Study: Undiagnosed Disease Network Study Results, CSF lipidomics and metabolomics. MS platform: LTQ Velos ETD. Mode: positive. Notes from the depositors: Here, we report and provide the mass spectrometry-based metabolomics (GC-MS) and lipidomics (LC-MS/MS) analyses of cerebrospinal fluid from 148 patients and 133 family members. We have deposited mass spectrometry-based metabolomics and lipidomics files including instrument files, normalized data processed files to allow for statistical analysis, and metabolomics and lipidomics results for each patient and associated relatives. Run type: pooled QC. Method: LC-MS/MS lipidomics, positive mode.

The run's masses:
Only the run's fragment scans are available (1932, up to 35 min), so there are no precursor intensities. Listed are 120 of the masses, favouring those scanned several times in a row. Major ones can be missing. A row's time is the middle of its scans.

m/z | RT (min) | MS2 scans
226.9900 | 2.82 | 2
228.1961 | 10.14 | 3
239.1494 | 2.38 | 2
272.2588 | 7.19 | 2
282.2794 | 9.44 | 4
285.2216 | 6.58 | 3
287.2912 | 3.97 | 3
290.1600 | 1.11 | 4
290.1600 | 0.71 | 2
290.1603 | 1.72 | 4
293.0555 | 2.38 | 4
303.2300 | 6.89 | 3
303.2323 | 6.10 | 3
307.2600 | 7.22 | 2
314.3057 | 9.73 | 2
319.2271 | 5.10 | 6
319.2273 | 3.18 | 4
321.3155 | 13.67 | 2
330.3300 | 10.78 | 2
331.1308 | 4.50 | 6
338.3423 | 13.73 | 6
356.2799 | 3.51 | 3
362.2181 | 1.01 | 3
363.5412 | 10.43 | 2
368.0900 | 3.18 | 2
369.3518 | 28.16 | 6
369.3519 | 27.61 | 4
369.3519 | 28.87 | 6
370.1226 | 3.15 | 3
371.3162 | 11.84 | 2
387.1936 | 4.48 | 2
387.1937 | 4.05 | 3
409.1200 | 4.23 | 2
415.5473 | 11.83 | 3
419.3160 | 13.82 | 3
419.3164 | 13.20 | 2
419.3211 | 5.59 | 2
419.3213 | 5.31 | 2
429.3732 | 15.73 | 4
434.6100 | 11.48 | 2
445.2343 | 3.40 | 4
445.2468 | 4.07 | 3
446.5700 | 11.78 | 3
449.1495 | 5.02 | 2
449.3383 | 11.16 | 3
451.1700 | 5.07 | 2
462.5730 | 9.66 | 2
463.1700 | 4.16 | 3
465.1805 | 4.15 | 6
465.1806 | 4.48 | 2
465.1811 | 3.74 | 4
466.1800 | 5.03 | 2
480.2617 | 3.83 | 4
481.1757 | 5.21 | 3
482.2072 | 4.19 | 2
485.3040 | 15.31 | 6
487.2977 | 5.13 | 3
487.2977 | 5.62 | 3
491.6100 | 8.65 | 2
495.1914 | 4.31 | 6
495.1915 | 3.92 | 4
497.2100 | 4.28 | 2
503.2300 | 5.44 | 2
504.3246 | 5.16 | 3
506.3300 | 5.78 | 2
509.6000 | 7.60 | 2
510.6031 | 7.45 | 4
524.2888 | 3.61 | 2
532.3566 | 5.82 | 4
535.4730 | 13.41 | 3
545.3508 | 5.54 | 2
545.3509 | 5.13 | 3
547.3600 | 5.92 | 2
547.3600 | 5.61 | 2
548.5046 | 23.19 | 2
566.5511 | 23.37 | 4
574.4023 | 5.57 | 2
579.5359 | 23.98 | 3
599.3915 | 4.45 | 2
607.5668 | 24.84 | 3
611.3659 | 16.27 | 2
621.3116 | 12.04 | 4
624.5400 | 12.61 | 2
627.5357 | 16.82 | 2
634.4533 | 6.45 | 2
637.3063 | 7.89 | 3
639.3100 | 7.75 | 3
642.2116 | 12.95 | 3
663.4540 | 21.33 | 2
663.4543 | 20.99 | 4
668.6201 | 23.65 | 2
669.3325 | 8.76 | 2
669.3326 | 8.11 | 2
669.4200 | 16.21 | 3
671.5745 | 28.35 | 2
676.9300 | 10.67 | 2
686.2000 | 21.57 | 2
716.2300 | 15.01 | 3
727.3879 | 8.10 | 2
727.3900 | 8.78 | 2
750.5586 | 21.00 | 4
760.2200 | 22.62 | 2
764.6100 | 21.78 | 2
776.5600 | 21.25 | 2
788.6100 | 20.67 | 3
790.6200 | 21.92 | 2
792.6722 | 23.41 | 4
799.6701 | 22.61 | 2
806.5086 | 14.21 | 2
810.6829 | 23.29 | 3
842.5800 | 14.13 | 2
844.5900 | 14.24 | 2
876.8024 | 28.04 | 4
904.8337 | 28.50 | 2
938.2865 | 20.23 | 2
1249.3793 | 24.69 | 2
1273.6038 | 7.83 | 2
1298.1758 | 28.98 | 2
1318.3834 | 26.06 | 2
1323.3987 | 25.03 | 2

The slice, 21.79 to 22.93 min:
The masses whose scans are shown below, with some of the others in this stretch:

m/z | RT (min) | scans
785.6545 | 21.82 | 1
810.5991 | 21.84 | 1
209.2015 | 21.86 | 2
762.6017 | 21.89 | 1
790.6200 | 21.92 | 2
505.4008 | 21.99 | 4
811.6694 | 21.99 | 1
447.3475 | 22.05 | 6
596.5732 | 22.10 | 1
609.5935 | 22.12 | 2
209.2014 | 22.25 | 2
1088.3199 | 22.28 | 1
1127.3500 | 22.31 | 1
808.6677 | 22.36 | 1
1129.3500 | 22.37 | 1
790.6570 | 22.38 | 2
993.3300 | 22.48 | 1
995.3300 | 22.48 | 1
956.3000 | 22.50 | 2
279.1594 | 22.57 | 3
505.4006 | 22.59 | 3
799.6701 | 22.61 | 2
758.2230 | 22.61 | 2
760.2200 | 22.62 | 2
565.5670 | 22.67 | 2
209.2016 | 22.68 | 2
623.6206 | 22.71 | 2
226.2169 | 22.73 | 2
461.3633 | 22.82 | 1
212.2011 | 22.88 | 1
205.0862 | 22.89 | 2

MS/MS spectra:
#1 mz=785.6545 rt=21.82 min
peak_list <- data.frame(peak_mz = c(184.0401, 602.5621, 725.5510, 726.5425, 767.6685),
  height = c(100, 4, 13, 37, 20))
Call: Probably SM 40:2;O2, C45H89N2O6P, as [M+H]+. Estimated probability 0.75.

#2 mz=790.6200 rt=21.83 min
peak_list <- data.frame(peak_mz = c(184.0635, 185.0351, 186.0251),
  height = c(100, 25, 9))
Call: Tentative composition C47H84NO8+. A better scan would help confirm this. Much of the strong signal is not assigned to this ion.

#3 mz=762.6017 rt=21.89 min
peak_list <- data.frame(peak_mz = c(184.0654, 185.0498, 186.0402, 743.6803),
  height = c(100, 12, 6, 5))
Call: Tentative composition C42H85NO8P+. Estimated probability 0.72.

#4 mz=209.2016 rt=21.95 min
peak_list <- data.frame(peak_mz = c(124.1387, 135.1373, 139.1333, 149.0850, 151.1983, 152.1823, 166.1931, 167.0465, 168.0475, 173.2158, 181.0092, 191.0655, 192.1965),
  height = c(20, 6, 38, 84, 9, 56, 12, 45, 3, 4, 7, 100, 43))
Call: Composition C13H25N2+; not identified further. A better scan would help confirm this.

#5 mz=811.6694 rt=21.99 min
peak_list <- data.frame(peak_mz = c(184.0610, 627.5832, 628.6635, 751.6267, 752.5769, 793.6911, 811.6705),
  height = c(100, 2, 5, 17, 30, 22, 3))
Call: Tentative composition C47H92N2O6P+. A better scan would help confirm this.

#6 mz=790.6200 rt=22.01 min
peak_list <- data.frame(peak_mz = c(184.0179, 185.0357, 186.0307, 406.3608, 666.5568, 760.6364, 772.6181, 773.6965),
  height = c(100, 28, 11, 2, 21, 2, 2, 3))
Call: Tentative composition C47H84NO8+. A better scan would help confirm this. Much of the strong signal is not assigned to this ion.

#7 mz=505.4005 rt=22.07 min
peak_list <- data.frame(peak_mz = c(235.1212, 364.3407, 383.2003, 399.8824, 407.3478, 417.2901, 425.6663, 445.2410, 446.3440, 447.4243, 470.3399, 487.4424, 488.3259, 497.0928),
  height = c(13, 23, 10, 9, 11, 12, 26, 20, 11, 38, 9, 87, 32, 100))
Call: Tentative composition C30H53N2O4+. A better scan would help confirm this.

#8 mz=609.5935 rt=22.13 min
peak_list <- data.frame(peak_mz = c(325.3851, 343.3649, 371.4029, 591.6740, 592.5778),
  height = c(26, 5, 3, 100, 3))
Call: Composition C38H77N2O3+; not identified further. A better scan would help confirm this. Much of the strong signal is not assigned to this ion.

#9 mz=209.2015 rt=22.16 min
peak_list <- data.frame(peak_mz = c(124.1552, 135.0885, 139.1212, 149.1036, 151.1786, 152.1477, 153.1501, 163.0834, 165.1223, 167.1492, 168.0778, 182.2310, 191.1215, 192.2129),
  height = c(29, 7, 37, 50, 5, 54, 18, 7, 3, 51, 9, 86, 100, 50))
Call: Tentative composition C13H25N2+. This spectrum alone may not be enough to confirm it.

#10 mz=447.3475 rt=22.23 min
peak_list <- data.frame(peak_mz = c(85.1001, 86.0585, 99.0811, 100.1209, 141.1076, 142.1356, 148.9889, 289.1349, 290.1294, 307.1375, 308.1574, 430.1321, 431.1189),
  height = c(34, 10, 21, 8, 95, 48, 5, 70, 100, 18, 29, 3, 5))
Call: Tentative composition C28H47O4+. Much of the strong signal is not assigned to this ion.

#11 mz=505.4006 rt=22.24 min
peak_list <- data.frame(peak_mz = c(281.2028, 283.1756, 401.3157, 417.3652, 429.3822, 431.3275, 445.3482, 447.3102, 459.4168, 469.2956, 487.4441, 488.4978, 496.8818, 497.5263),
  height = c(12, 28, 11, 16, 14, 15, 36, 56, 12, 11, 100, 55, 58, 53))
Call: Tentative composition C30H53N2O4+. A better scan would help confirm this.

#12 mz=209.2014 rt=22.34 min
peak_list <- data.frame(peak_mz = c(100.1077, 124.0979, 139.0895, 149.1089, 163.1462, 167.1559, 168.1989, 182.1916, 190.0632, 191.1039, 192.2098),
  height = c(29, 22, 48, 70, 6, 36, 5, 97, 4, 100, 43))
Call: Precursor loses HCN to 182.1916. Composition C13H25N2+; not identified further. A better scan would help confirm this.

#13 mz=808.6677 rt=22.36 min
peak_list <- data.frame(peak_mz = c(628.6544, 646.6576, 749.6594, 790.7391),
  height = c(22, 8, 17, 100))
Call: Tentative composition C48H90NO8+. A better scan would help confirm this. Much of the strong signal is not assigned to this ion.

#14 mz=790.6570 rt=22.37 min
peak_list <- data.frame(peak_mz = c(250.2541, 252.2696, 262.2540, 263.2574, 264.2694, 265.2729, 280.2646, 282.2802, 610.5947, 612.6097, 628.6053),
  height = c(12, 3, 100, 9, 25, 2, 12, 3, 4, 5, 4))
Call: Fragments: 628.6053 C42H78NO2+, 612.6097 C42H78NO+, 280.2646 C18H34NO+, 264.2694 C18H34N+, 262.2540 C18H32N+, 250.2541 C17H32N+. A weak lead: HexCer 42:3;O2, C48H89NO8, [M+H-H2O]+. Estimated probability 0.57.

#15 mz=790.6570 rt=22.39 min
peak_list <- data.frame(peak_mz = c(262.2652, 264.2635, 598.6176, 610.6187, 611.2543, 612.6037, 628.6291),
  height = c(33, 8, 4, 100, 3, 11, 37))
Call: Tentative composition C48H88NO7+. A better scan would help confirm this.

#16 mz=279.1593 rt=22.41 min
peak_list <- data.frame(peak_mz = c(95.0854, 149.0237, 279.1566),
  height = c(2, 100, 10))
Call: Tentatively Dibutyl phthalate, CCCCOC(=O)c1ccccc1C(=O)OCCCC or a related isomer (C16H22O4, [M+H]+). Estimated probability 0.52.
Structure candidates for C16H22O4 [M+H]+, most likely first:
  Dibutyl phthalate, CCCCOC(=O)c1ccccc1C(=O)OCCCC (36%)
  Octyl hydrogen phthalate, CCCCCCCCOC(=O)c1ccccc1C(=O)O (5%)
  Diisobutyl phthalate, CC(C)COC(=O)c1ccccc1C(=O)OCC(C)C (5%)
  not listed (54%)

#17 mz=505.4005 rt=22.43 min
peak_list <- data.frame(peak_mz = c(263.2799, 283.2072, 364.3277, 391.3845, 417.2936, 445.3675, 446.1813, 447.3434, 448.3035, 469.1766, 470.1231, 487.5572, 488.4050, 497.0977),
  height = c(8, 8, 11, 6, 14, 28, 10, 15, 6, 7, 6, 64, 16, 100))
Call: Tentative composition C30H53N2O4+. A better scan would help confirm this.

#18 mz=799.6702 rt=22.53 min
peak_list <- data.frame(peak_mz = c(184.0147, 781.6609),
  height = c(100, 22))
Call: Precursor loses H2O to 781.6609. Composition C46H92N2O6P+; not identified further. A better scan would help confirm this.

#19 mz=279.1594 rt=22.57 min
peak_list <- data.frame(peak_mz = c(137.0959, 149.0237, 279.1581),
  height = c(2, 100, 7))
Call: Tentatively Dibutyl phthalate, CCCCOC(=O)c1ccccc1C(=O)OCCCC or a related isomer (C16H22O4, [M+H]+). Estimated probability 0.52.

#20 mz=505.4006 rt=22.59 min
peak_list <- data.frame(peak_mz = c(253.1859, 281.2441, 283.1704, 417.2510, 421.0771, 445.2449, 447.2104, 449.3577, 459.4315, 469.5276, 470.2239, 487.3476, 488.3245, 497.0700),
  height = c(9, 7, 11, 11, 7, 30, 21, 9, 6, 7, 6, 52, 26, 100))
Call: Tentative composition C30H53N2O4+. A better scan would help confirm this. Much of the strong signal is not assigned to this ion.

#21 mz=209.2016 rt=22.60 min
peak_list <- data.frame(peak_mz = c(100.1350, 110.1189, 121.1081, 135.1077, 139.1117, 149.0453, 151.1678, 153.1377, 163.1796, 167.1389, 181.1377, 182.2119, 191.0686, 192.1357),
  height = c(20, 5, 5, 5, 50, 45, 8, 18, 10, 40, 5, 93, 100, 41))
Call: Composition C13H25N2+; not identified further. A better scan would help confirm this.

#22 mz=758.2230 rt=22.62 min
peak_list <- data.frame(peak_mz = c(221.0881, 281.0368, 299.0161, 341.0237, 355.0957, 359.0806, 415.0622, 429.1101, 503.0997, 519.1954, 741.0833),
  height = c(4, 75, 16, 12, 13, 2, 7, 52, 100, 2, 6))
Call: Likely siloxane background ion. A better scan would help confirm this. Estimated probability 0.93.

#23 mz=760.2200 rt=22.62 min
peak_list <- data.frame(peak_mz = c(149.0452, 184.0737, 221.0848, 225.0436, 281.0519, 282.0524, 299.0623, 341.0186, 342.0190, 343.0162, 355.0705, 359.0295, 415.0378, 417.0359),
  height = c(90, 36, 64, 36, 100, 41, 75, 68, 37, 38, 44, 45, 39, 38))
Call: Small ions: 149.0452 C5H9O5+. No formula scored well. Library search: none.

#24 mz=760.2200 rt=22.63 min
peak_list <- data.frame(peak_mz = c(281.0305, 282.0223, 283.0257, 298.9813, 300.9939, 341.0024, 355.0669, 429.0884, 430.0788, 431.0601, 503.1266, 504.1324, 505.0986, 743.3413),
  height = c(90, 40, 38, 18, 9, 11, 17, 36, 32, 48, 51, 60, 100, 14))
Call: Likely siloxane background ion. A better scan would help confirm this. Estimated probability 0.93.

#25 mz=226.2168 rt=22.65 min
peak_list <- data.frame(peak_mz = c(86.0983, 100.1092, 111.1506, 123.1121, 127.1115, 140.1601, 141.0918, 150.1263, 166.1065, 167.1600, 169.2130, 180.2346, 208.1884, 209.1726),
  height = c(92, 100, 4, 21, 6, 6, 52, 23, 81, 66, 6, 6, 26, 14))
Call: Tentative composition C14H28NO+. A better scan would help confirm this. Much of the strong signal is not assigned to this ion.

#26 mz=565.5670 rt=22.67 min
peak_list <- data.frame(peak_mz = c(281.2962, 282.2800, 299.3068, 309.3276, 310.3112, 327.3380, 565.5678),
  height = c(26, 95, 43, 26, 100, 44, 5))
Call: [M+H]+ of C36H72N2O2; probably N-[2-(hexadecanoylamino)ethyl]octadecanamide, CCCCCCCCCCCCCCCCCC(=O)NCCNC(=O)CCCCCCCCCCCCCCC or a near isomer. Estimated probability 0.73.

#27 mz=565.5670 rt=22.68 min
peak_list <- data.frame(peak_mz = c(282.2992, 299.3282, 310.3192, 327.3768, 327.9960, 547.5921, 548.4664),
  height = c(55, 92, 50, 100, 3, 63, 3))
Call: Tentative composition C36H73N2O2+. A better scan would help confirm this. Much of the strong signal is not assigned to this ion.

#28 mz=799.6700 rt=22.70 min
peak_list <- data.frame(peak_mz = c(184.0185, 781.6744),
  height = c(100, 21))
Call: Composition C46H92N2O6P+; not identified further. A better scan would help confirm this.

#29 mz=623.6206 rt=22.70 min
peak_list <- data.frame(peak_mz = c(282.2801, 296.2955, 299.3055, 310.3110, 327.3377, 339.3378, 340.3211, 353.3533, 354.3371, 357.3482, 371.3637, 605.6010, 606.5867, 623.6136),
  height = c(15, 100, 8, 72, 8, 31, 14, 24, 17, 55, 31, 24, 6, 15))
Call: Likely inorganic or metal-containing ion. A better scan would help confirm this. Estimated probability 0.78.

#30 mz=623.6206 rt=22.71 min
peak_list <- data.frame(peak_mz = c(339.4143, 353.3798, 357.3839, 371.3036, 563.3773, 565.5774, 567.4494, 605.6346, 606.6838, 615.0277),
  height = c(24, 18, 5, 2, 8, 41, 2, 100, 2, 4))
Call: Likely inorganic or metal-containing ion. Estimated probability 0.80.

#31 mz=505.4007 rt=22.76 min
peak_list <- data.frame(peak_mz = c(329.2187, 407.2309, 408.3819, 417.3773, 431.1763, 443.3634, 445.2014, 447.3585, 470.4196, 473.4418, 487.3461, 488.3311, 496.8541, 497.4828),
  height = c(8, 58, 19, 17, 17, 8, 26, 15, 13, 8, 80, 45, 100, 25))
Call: Tentative composition C30H53N2O4+. A better scan would help confirm this.

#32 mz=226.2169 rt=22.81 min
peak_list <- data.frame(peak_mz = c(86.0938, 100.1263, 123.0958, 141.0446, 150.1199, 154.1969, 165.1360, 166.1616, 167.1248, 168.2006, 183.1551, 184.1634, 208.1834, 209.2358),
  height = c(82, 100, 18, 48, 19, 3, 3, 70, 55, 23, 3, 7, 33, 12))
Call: Tentative composition C14H28NO+. A better scan would help confirm this.

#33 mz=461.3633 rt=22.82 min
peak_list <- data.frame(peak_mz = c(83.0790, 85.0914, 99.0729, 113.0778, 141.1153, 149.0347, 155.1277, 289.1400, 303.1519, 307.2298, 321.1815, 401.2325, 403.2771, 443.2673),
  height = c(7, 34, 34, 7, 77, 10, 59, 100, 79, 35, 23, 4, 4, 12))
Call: Composition C29H49O4+; not identified further. A better scan would help confirm this. Much of the strong signal is not assigned to this ion.

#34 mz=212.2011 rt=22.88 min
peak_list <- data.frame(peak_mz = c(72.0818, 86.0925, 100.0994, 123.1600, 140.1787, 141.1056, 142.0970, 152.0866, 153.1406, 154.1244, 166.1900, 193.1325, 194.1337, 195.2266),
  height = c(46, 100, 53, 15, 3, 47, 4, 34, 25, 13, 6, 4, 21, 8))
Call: Tentative composition C13H26NO+. Much of the strong signal is not assigned to this ion.

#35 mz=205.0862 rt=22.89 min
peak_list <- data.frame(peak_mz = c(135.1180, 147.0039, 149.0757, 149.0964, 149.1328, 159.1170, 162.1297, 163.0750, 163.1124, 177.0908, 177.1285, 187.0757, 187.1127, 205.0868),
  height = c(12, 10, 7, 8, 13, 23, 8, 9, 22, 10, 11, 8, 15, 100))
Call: Precursor loses H2O to 187.0757, CO to 177.0908, C2H2O to 163.0750. Composition C12H13O3+; not identified further. A better scan would help confirm this.

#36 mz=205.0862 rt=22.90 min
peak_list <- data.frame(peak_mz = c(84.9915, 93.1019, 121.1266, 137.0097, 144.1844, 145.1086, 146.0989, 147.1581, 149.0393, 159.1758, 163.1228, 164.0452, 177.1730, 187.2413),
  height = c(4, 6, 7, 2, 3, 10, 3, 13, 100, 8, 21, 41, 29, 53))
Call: Ion C12H13O3+, likely [M+H]+ of C12H12O3; structure open.

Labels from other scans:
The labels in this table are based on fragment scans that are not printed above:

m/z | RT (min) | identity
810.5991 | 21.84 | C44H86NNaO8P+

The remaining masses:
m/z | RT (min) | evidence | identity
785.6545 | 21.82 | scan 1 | likely SM 40:2;O2, C45H89N2O6P [M+H]+
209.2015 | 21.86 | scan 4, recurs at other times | probably C13H25N2+ (perhaps background, or a peak's tail)
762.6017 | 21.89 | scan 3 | tentatively C42H85NO8P+
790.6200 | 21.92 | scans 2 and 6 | tentatively C47H84NO8+ (the spectrum may be mixed)
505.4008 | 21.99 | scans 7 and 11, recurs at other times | tentatively C30H53N2O4+ (perhaps background, or a peak's tail)
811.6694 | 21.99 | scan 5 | tentatively C47H92N2O6P+
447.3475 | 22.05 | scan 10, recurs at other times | tentatively C28H47O4+ (the spectrum may be mixed) (perhaps background, or a peak's tail)
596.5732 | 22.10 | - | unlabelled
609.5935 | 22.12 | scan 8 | probably C38H77N2O3+ (the spectrum may be mixed)
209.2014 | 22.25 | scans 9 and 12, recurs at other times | tentatively C13H25N2+ (perhaps background, or a peak's tail)
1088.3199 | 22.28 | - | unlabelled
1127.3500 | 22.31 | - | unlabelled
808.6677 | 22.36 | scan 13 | tentatively C48H90NO8+ (the spectrum may be mixed)
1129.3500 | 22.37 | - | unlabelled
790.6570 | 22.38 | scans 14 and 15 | tentatively HexCer 42:3;O2, C48H89NO8 [M+H-H2O]+
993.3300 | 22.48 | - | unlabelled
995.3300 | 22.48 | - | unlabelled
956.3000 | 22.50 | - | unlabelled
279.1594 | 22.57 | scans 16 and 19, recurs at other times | tentatively Dibutyl phthalate or an isomer, C16H22O4 [M+H]+, usually a lab contaminant (perhaps background, or a peak's tail)
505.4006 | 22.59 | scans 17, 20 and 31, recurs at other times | tentatively C30H53N2O4+ (perhaps background, or a peak's tail)
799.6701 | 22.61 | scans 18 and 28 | probably C46H92N2O6P+
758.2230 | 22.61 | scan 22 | probably a siloxane background ion
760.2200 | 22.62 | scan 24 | probably a siloxane background ion
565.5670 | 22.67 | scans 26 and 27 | likely N-[2-(hexadecanoylamino)ethyl]octadecanamide or an isomer, C36H72N2O2 [M+H]+, usually a lab contaminant
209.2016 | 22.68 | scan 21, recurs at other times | probably C13H25N2+ (perhaps background, or a peak's tail)
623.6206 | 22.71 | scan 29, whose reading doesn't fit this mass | unlabelled
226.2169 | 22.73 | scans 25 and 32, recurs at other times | tentatively C14H28NO+ (the spectrum may be mixed) (perhaps background, or a peak's tail)
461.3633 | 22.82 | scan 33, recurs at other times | probably C29H49O4+ (the spectrum may be mixed) (perhaps background, or a peak's tail)
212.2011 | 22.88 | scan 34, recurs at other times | tentatively C13H26NO+ (the spectrum may be mixed) (perhaps background, or a peak's tail)
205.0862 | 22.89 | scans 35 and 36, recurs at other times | probably C12H12O3 [M+H]+ (perhaps background, or a peak's tail)